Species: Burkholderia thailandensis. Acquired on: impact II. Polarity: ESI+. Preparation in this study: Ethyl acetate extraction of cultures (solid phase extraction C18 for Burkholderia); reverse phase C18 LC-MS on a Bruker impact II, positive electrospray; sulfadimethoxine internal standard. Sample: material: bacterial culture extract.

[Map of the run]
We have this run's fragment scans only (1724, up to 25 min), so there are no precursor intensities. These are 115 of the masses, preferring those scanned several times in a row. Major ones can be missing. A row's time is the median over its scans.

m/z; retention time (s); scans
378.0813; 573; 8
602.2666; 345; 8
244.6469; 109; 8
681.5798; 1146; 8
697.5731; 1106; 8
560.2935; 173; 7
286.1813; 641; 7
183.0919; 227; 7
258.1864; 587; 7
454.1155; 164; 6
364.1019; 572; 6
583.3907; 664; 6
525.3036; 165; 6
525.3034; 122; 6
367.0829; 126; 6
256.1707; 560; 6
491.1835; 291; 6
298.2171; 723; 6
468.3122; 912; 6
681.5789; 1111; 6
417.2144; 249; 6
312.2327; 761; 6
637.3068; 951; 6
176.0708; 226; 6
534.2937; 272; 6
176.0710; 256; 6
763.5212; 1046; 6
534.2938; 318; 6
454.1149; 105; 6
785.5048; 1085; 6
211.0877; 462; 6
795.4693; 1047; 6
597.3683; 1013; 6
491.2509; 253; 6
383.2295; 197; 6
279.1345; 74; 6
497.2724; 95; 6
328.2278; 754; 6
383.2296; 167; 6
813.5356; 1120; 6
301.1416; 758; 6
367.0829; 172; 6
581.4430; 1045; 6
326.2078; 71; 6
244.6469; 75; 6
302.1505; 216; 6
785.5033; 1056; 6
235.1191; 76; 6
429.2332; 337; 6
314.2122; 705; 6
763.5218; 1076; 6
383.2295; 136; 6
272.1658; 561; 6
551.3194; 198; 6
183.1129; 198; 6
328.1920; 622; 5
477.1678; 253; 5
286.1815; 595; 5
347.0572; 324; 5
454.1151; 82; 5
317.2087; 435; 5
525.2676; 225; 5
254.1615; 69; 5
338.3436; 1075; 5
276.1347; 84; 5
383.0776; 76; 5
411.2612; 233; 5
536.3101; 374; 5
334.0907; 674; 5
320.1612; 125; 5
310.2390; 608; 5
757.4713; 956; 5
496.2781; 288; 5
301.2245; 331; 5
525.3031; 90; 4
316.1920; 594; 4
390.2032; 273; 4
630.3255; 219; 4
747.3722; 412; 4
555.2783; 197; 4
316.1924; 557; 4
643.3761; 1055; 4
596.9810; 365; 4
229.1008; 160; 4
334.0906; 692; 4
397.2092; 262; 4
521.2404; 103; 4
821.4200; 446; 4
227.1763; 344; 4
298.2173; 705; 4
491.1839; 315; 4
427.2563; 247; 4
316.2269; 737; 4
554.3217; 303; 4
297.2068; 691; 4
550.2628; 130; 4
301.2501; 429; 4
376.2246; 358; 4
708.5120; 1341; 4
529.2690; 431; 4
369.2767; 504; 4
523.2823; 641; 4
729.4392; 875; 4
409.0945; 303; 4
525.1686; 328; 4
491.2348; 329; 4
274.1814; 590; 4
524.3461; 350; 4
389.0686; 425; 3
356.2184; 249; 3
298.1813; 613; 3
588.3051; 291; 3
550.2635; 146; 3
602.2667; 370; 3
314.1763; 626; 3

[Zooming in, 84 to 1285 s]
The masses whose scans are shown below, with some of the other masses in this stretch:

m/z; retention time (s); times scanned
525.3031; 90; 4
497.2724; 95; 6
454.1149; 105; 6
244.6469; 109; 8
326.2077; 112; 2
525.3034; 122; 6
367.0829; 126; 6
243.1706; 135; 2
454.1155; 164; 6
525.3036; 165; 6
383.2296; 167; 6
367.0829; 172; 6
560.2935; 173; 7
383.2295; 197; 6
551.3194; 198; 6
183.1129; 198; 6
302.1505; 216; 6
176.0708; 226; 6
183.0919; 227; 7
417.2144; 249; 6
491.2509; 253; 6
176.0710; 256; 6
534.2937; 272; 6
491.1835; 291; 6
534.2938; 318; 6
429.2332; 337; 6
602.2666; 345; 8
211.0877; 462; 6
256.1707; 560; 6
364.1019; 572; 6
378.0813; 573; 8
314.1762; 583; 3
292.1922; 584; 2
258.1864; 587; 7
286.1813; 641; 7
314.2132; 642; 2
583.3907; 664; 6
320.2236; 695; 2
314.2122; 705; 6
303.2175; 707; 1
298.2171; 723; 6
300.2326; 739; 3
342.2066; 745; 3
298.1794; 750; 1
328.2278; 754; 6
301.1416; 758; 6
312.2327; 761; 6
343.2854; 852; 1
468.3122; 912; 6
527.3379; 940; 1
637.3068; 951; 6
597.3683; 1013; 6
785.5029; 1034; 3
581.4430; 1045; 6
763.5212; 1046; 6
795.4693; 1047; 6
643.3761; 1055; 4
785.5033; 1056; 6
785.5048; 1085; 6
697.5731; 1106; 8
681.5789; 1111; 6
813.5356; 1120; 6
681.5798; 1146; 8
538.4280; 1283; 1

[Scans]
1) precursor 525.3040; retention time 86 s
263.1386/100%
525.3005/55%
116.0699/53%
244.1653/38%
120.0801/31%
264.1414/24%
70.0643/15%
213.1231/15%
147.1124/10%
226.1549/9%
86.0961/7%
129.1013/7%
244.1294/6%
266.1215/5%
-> Low-mass fragments fit 147.1124 C6H15N2O2+, 116.0699 C5H10NO2+, 86.0961 C5H12N+, 70.0643 C4H8N+. Often a marker: 70.0643 (proline immonium); isomers are possible.

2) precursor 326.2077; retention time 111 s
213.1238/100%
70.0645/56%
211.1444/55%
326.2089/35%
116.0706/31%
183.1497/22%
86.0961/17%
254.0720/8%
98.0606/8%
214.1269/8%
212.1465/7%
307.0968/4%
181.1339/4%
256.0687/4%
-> [M+H]+ of C16H27N3O4; a weak lead is Ile-Pro-Pro, CCC(C)C(N)C(=O)N1CCCC1C(=O)N1CCCC1C(=O)O or something close to it.
Fragment ions:
326.2089 = C16H28N3O4+ (precursor)
213.1238 = C10H17N2O3+ (C6H11NO lost)
211.1444 = C11H19N2O2+ (C5H9NO2 lost)
183.1497 = C10H19N2O+ (C6H9NO3 lost)
181.1339 = C10H17N2O+ (C6H11NO3 lost)
116.0706 = C5H10NO2+
98.0606 = C5H8NO+
86.0961 = C5H12N+
70.0645 = C4H8N+

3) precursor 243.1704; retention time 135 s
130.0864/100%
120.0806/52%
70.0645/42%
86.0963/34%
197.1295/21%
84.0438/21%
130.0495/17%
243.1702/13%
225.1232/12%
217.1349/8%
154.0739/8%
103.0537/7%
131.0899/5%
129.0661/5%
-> Tentative composition C12H23N2O3+.
Fragment ions:
243.1702 = C12H23N2O3+ (precursor)
197.1295 = C10H17N2O2+ (C2H6O lost)
130.0864 = C6H12NO2+ (C6H11NO lost)
130.0495 = C5H8NO3+ (C7H15N lost)
129.0661 = C5H9N2O2+ (C7H14O lost)
120.0806 = C8H10N+
103.0537 = C8H7+
86.0963 = C5H12N+ (C7H11NO3 lost)
84.0438 = C4H6NO+ (C8H17NO2 lost)
70.0645 = C4H8N+ (C8H15NO3 lost)

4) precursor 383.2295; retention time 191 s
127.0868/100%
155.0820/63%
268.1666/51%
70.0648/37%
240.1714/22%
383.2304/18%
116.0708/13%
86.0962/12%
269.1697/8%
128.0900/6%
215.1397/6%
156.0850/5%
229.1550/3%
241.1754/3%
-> C18H31N4O5+; most likely C18H30N4O5 as [M+H]+. No structure assigned.
Chance of each structure for C18H30N4O5 [M+H]+:
21% CCC(C)C(NC(=O)C1CCCN1C(=O)CN)C(=O)N1CCCC1C(=O)O
8% CC(C)CC(NC(=O)C1CCCN1C(=O)CN)C(=O)N1CCCC1C(=O)O (in silico)
71% other
Fragment ions:
383.2304 = C18H31N4O5+ (precursor)
268.1666 = C13H22N3O3+ (C5H9NO2 lost)
240.1714 = C12H22N3O2+ (C6H9NO3 lost)
215.1397 = C10H19N2O3+ (C8H12N2O2 lost)
155.0820 = C7H11N2O2+
127.0868 = C6H11N2O+
116.0708 = C5H10NO2+
86.0962 = C5H12N+
70.0648 = C4H8N+

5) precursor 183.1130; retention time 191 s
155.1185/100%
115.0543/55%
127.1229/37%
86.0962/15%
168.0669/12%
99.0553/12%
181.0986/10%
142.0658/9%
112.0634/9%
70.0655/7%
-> Ion formula C9H15N2O2+; adduct and structure open. May be an in-source fragment.
Fragment ions:
155.1185 = C8H15N2O+ (CO lost)
127.1229 = C7H15N2+ (C2O2 lost)
99.0553 = C4H7N2O+ (C5H8O lost)
86.0962 = C5H12N+ (C4H3NO2 lost)
70.0655 = C4H8N+ (C5H7NO2 lost)

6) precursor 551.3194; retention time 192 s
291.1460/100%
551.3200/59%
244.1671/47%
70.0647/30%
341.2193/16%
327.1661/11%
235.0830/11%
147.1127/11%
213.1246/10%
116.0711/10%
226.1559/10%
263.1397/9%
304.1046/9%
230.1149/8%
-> C26H43N6O7+; most likely C26H42N6O7 as [M+H]+. No structure assigned.
Chance of each structure for C26H42N6O7 [M+H]+:
12% CC(C)C(NC(=O)C1CCC(=O)N1)C(=O)N1CCCC1C(=O)N1CCCC1C(=O)NC(CCCCN)C(=O)O (in silico)
88% other
Fragment ions:
551.3200 = C26H43N6O7+ (precursor)
341.2193 = C16H29N4O4+
327.1661 = C14H23N4O5+
304.1046 = C13H14N5O4+
263.1397 = C14H19N2O3+
230.1149 = C9H16N3O4+
226.1559 = C11H20N3O2+
213.1246 = C10H17N2O3+
147.1127 = C6H15N2O2+
116.0711 = C5H10NO2+
70.0647 = C4H8N+

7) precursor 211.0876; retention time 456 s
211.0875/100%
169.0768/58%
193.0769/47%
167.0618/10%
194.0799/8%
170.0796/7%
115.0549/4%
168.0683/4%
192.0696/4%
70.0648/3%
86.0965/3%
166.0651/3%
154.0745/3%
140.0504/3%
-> C13H10N2O, [M+H]+: 1-acetyl beta carboline or an isomer (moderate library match). CC(=O)c1nccc2c1[nH]c1ccccc12.
Fragment ions:
211.0875 = C13H11N2O+ (precursor)
193.0769 = C13H9N2+ (H2O lost)
169.0768 = C11H9N2+ (C2H2O lost)
167.0618 = C11H7N2+ (C2H4O lost)
166.0651 = C12H8N+ (CH3NO lost)

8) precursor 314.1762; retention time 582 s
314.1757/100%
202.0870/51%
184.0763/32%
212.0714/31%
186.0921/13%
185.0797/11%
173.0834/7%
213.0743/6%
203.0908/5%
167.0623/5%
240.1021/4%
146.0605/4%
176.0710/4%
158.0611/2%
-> Formula candidates: C19H24NO3+ 0.86. Assuming C19H24NO3+: assigned ions: 240.1021 C15H14NO2+, 212.0714 C13H10NO2+, 202.0870 C12H12NO2+, 186.0921 C12H12NO+, 184.0763 C12H10NO+, 176.0710 C10H10NO2+, 158.0611 C10H8NO+, 146.0605 C9H8NO+.

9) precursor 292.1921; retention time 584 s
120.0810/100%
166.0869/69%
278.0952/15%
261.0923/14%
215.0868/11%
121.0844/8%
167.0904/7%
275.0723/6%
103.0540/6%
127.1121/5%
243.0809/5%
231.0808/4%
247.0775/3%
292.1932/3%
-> Tentatively Phe-C8:0, CCCCCCCC(=O)NC(Cc1ccccc1)C(=O)O (C17H25NO3, [M+H]+).
Chance of each structure for C17H25NO3 [M+H]+:
68% Phe-C8:0, CCCCCCCC(=O)NC(Cc1ccccc1)C(=O)O
32% other
Fragment ions:
292.1932 = C17H26NO3+ (precursor)
166.0869 = C9H12NO2+ (C8H14O lost)
127.1121 = C8H15O+ (C9H11NO2 lost)
120.0810 = C8H10N+ (C9H16O3 lost)
103.0540 = C8H7+ (C9H19NO3 lost)

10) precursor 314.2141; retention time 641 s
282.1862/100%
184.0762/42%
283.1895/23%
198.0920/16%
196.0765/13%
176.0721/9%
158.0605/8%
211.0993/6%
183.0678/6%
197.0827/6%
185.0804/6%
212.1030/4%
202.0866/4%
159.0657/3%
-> Mass differences fit CH4O to 282.1862. Formula candidates: C20H28NO2+ 0.63. Top candidate: [M+H]+ of C20H27NO2. Assuming C20H28NO2+: assigned product ions: 282.1862 C19H24NO+, 198.0920 C13H12NO+, 184.0762 C12H10NO+, 176.0721 C10H10NO2+, 158.0605 C10H8NO+.

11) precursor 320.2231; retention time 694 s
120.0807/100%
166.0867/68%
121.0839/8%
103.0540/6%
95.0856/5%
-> [M+H]+ of C19H29NO3, probably Phe-C10:0, CCCCCCCCCC(=O)NC(Cc1ccccc1)C(=O)O.
Chance of each structure for C19H29NO3 [M+H]+:
78% Phe-C10:0, CCCCCCCCCC(=O)NC(Cc1ccccc1)C(=O)O
22% other
Fragment ions:
166.0867 = C9H12NO2+ (*NC(Cc1ccccc1)C(=O)O)
120.0807 = C8H10N+ phenylalanine immonium
103.0540 = C8H7+
95.0856 = C7H11+

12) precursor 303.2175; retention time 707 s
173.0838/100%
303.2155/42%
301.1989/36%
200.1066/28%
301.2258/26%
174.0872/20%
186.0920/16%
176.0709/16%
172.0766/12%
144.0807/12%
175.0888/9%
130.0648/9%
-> Low-mass fragments fit 144.0807 C10H10N+, 130.0648 C9H8N+.

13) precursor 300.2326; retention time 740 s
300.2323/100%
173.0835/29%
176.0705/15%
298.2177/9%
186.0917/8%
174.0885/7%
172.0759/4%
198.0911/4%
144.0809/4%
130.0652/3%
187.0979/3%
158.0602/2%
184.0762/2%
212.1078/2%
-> C20H30NO+; most likely C20H29NO as [M+H]+. No structure assigned. Class: Quinolines and derivatives.
Chance of each structure for C20H29NO [M+H]+:
19% 2-decyl-3-methyl-1H-quinolin-4-one, CCCCCCCCCCc1[nH]c2ccccc2c(=O)c1C (in silico)
4% 2-Undecyl-4(1H)-quinolinone, CCCCCCCCCCCc1cc(=O)c2ccccc2[nH]1
4% CCCCCCCCCCc1cc(OC)c2ccccc2n1
4% 2-(6,7-dimethyloctyl)-3-methyl-1H-quinolin-4-one, Cc1c(CCCCCC(C)C(C)C)[nH]c2ccccc2c1=O
3% 1-methyl-2-n-decylquinolin-4(1h)-one, CCCCCCCCCCc1cc(=O)c2ccccc2n1C
66% other
Fragment ions:
300.2323 = C20H30NO+ (precursor)
186.0917 = C12H12NO+ (C8H18 lost)
172.0759 = C11H10NO+ (C9H20 lost)
158.0602 = C10H8NO+ (C10H22 lost)
144.0809 = C10H10N+ (C10H20O lost)
130.0652 = C9H8N+ (C11H22O lost)

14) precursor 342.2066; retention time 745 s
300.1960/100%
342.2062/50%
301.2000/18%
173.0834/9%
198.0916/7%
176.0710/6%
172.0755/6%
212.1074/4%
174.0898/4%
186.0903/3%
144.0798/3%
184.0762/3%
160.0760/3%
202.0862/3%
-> Ion formula C21H28NO3+; adduct and structure open.
Fragment ions:
342.2062 = C21H28NO3+ (precursor)
300.1960 = C19H26NO2+ (C2H2O lost)
198.0916 = C13H12NO+ (C8H16O2 lost)
176.0710 = C10H10NO2+ (C11H18O lost)
172.0755 = C11H10NO+ (C10H18O2 lost)

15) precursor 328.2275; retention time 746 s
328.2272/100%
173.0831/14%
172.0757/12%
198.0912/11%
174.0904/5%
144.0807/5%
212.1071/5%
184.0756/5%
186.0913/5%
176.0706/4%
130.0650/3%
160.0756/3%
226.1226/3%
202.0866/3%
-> Best formula C21H29NO2 as [M+H]+; not identified further.
Fragment ions:
328.2272 = C21H30NO2+ (precursor)
226.1226 = C15H16NO+ (C6H14O lost)
212.1071 = C14H14NO+ (C7H16O lost)
202.0866 = C12H12NO2+ (C9H18 lost)
198.0912 = C13H12NO+ (C8H18O lost)
186.0913 = C12H12NO+ (C9H18O lost)
184.0756 = C12H10NO+ (C9H20O lost)
176.0706 = C10H10NO2+ (C11H20 lost)
174.0904 = C11H12NO+ (C10H18O lost)
172.0757 = C11H10NO+ (C10H20O lost)
160.0756 = C10H10NO+ (C11H20O lost)
144.0807 = C10H10N+ (C11H20O2 lost)
130.0650 = C9H8N+ (C12H22O2 lost)

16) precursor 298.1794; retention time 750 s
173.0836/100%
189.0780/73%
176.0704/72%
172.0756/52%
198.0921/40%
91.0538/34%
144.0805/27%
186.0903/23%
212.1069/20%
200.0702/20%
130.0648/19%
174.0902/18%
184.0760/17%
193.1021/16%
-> Ion formula C19H24NO2+; adduct and structure open. Class: Quinolines and derivatives.
Fragment ions:
212.1069 = C14H14NO+ (C5H10O lost)
200.0702 = C12H10NO2+ (C7H14 lost)
198.0921 = C13H12NO+ (C6H12O lost)
193.1021 = C15H13+ (C4H11NO2 lost)
186.0903 = C12H12NO+ (C7H12O lost)
184.0760 = C12H10NO+ (C7H14O lost)
176.0704 = C10H10NO2+ (C9H14 lost)
174.0902 = C11H12NO+ (C8H12O lost)
172.0756 = C11H10NO+ (C8H14O lost)
144.0805 = C10H10N+ (C9H14O2 lost)
130.0648 = C9H8N+ (C10H16O2 lost)
91.0538 = C7H7+

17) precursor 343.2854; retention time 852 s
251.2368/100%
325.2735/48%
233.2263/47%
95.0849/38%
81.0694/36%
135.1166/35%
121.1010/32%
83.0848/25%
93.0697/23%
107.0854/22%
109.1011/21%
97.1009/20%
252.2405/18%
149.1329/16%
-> [M+H]+ of MG 17:1, C20H38O4.
Fragment ions:
325.2735 = C20H37O3+ (H2O lost)
251.2368 = C17H31O+ (C3H8O3 lost)
233.2263 = C17H29+
149.1329 = C11H17+
135.1166 = C10H15+
121.1010 = C9H13+
109.1011 = C8H13+
107.0854 = C8H11+
97.1009 = C7H13+
95.0849 = C7H11+
93.0697 = C7H9+
83.0848 = C6H11+
81.0694 = C6H9+

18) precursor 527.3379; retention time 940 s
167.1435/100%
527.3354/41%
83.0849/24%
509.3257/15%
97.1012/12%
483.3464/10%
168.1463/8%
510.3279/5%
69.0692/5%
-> C32H47O6+; most likely C32H46O6 as [M+H]+. No structure assigned.
Fragment ions:
527.3354 = C32H47O6+ (precursor)
509.3257 = C32H45O5+ (H2O lost)
483.3464 = C31H47O4+ (CO2 lost)
167.1435 = C11H19O+
97.1012 = C7H13+
83.0849 = C6H11+
69.0692 = C5H9+

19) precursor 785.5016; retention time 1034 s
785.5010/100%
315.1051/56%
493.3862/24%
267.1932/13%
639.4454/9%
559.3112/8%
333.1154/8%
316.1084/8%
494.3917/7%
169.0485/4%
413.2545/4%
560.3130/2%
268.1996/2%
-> [M+Na]+ of C40H74O13; probably CCCCCCCCCCCC(CC(=O)O)OC(=O)CC(CCCCCCCCCCC)OC1OC(C)C(O)C(O)C1OC1OC(C)C(O)C(O)C1O or a near isomer.
Fragment ions:
785.5010 = C40H74NaO13+ (precursor)
639.4454 = C34H64NaO9+ (C6H10O4 lost)
333.1154 = C12H22NaO9+
315.1051 = C12H20NaO8+
267.1932 = C14H28NaO3+

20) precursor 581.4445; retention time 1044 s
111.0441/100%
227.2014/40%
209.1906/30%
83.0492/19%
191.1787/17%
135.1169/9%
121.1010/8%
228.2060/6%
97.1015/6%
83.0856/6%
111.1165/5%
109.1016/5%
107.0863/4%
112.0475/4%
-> Formula candidates: C34H61O7+ 0.68. Top candidate: [M+H]+ of C34H60O7. Assuming C34H61O7+: peaks explained: 227.2014 C14H27O2+, 209.1906 C14H25O+, 191.1787 C14H23+, 135.1169 C10H15+, 121.1010 C9H13+, 111.1165 C8H15+, 111.0441 C6H7O2+, 109.1016 C8H13+, 107.0863 C8H11+, 97.1015 C7H13+, 83.0856 C6H11+, 83.0492 C5H7O+.

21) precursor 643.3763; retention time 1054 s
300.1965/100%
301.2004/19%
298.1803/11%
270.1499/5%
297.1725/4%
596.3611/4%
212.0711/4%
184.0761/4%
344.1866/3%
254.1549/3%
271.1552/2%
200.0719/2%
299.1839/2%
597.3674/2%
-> Formula candidates: C39H51N2O6+ 0.12.

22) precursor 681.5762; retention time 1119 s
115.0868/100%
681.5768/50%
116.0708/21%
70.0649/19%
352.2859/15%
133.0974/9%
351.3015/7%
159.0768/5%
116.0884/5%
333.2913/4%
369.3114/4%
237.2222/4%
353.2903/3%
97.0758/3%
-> [M+H]+ of C40H76N2O6; a weak lead is CCCCCCCCCCCCCC(CC(=O)NC(CCCN)C(=O)O)OC(=O)CC(O)CCCCCCCC1CC1CCCCCC or something close to it.
Fragment ions:
681.5768 = C40H77N2O6+ (precursor)
369.3114 = C21H41N2O3+
352.2859 = C21H38NO3+
351.3015 = C21H39N2O2+
333.2913 = C21H37N2O+
159.0768 = C6H11N2O3+
133.0974 = C5H13N2O2+
116.0708 = C5H10NO2+
115.0868 = C5H11N2O+
70.0649 = C4H8N+

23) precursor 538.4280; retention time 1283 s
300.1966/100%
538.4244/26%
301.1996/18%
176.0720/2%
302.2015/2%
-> Tentative composition C35H56NO3+.
Fragment ions:
538.4244 = C35H56NO3+ (precursor)
300.1966 = C19H26NO2+

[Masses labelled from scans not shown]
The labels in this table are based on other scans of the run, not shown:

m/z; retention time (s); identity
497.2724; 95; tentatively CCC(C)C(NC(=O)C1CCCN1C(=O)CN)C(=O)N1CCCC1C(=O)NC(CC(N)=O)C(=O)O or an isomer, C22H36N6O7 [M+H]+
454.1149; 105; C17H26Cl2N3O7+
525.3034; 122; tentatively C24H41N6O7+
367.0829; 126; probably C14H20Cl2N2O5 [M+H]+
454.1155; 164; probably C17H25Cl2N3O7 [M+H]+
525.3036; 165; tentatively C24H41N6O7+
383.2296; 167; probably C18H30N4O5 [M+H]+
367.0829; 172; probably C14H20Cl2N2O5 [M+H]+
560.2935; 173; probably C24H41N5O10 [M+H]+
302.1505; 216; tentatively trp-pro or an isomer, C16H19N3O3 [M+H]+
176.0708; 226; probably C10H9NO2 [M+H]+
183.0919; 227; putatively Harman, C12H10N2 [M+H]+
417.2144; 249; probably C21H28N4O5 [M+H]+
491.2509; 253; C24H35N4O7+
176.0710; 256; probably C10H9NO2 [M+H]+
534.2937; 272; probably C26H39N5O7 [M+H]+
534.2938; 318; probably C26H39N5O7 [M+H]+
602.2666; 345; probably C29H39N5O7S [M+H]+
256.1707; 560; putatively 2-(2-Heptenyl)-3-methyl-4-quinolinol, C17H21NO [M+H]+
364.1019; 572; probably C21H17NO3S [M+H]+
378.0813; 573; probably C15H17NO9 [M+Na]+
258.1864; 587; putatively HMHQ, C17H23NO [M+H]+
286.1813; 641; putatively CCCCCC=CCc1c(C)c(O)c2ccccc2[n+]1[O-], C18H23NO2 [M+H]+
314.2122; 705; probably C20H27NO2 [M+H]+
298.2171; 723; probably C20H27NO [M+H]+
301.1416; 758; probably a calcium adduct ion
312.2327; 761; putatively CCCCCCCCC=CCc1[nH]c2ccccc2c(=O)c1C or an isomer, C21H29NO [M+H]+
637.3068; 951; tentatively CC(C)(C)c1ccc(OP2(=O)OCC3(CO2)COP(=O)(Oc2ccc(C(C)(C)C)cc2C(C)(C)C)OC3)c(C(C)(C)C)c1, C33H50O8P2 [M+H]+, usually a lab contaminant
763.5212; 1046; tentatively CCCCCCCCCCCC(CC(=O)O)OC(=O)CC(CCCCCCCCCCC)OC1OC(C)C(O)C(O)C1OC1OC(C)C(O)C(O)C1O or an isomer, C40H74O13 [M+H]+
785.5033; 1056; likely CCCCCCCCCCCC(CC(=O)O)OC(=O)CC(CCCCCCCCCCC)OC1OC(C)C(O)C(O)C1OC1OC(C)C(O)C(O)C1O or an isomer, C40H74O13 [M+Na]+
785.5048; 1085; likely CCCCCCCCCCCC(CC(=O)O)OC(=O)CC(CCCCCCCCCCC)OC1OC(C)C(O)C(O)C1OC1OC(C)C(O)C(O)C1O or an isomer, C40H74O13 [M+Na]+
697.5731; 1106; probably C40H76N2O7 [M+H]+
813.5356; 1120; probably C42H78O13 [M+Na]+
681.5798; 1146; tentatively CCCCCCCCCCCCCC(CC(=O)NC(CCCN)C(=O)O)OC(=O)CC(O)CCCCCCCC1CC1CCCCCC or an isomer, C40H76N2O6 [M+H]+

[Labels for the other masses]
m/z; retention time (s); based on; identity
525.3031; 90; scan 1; unassigned
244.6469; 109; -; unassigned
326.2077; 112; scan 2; tentatively Ile-Pro-Pro or an isomer, C16H27N3O4 [M+H]+
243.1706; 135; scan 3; tentatively C12H23N2O3+
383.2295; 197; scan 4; probably C18H30N4O5 [M+H]+
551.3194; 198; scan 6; probably C26H42N6O7 [M+H]+
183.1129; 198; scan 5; C9H15N2O2+
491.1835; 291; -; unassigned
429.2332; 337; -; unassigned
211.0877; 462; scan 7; tentatively 1-acetyl beta carboline or an isomer, C13H10N2O [M+H]+
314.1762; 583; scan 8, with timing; probably [M+Na]+ of the molecule that gives 292.1922 (tentatively Phe-C8:0)
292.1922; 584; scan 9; tentatively Phe-C8:0, C17H25NO3 [M+H]+
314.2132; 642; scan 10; unassigned
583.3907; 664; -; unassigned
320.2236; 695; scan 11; likely Phe-C10:0, C19H29NO3 [M+H]+
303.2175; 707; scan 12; unassigned
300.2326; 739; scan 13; probably C20H29NO [M+H]+
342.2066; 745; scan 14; C21H28NO3+
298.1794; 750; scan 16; C19H24NO2+
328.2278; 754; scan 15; probably C21H29NO2 [M+H]+
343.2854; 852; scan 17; MG 17:1, C20H38O4 [M+H]+
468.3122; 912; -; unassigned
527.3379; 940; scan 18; probably C32H46O6 [M+H]+
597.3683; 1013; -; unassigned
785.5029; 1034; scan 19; likely CCCCCCCCCCCC(CC(=O)O)OC(=O)CC(CCCCCCCCCCC)OC1OC(C)C(O)C(O)C1OC1OC(C)C(O)C(O)C1O or an isomer, C40H74O13 [M+Na]+
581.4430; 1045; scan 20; unassigned
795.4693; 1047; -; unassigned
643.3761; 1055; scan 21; unassigned
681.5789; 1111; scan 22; tentatively CCCCCCCCCCCCCC(CC(=O)NC(CCCN)C(=O)O)OC(=O)CC(O)CCCCCCCC1CC1CCCCCC or an isomer, C40H76N2O6 [M+H]+
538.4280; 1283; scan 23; tentatively C35H56NO3+

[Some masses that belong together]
- At 584 s, 2 masses probably come from one molecule, tentatively Phe-C8:0 (C17H25NO3): 292.1922 [M+H]+ and 314.1762 [M+Na]+.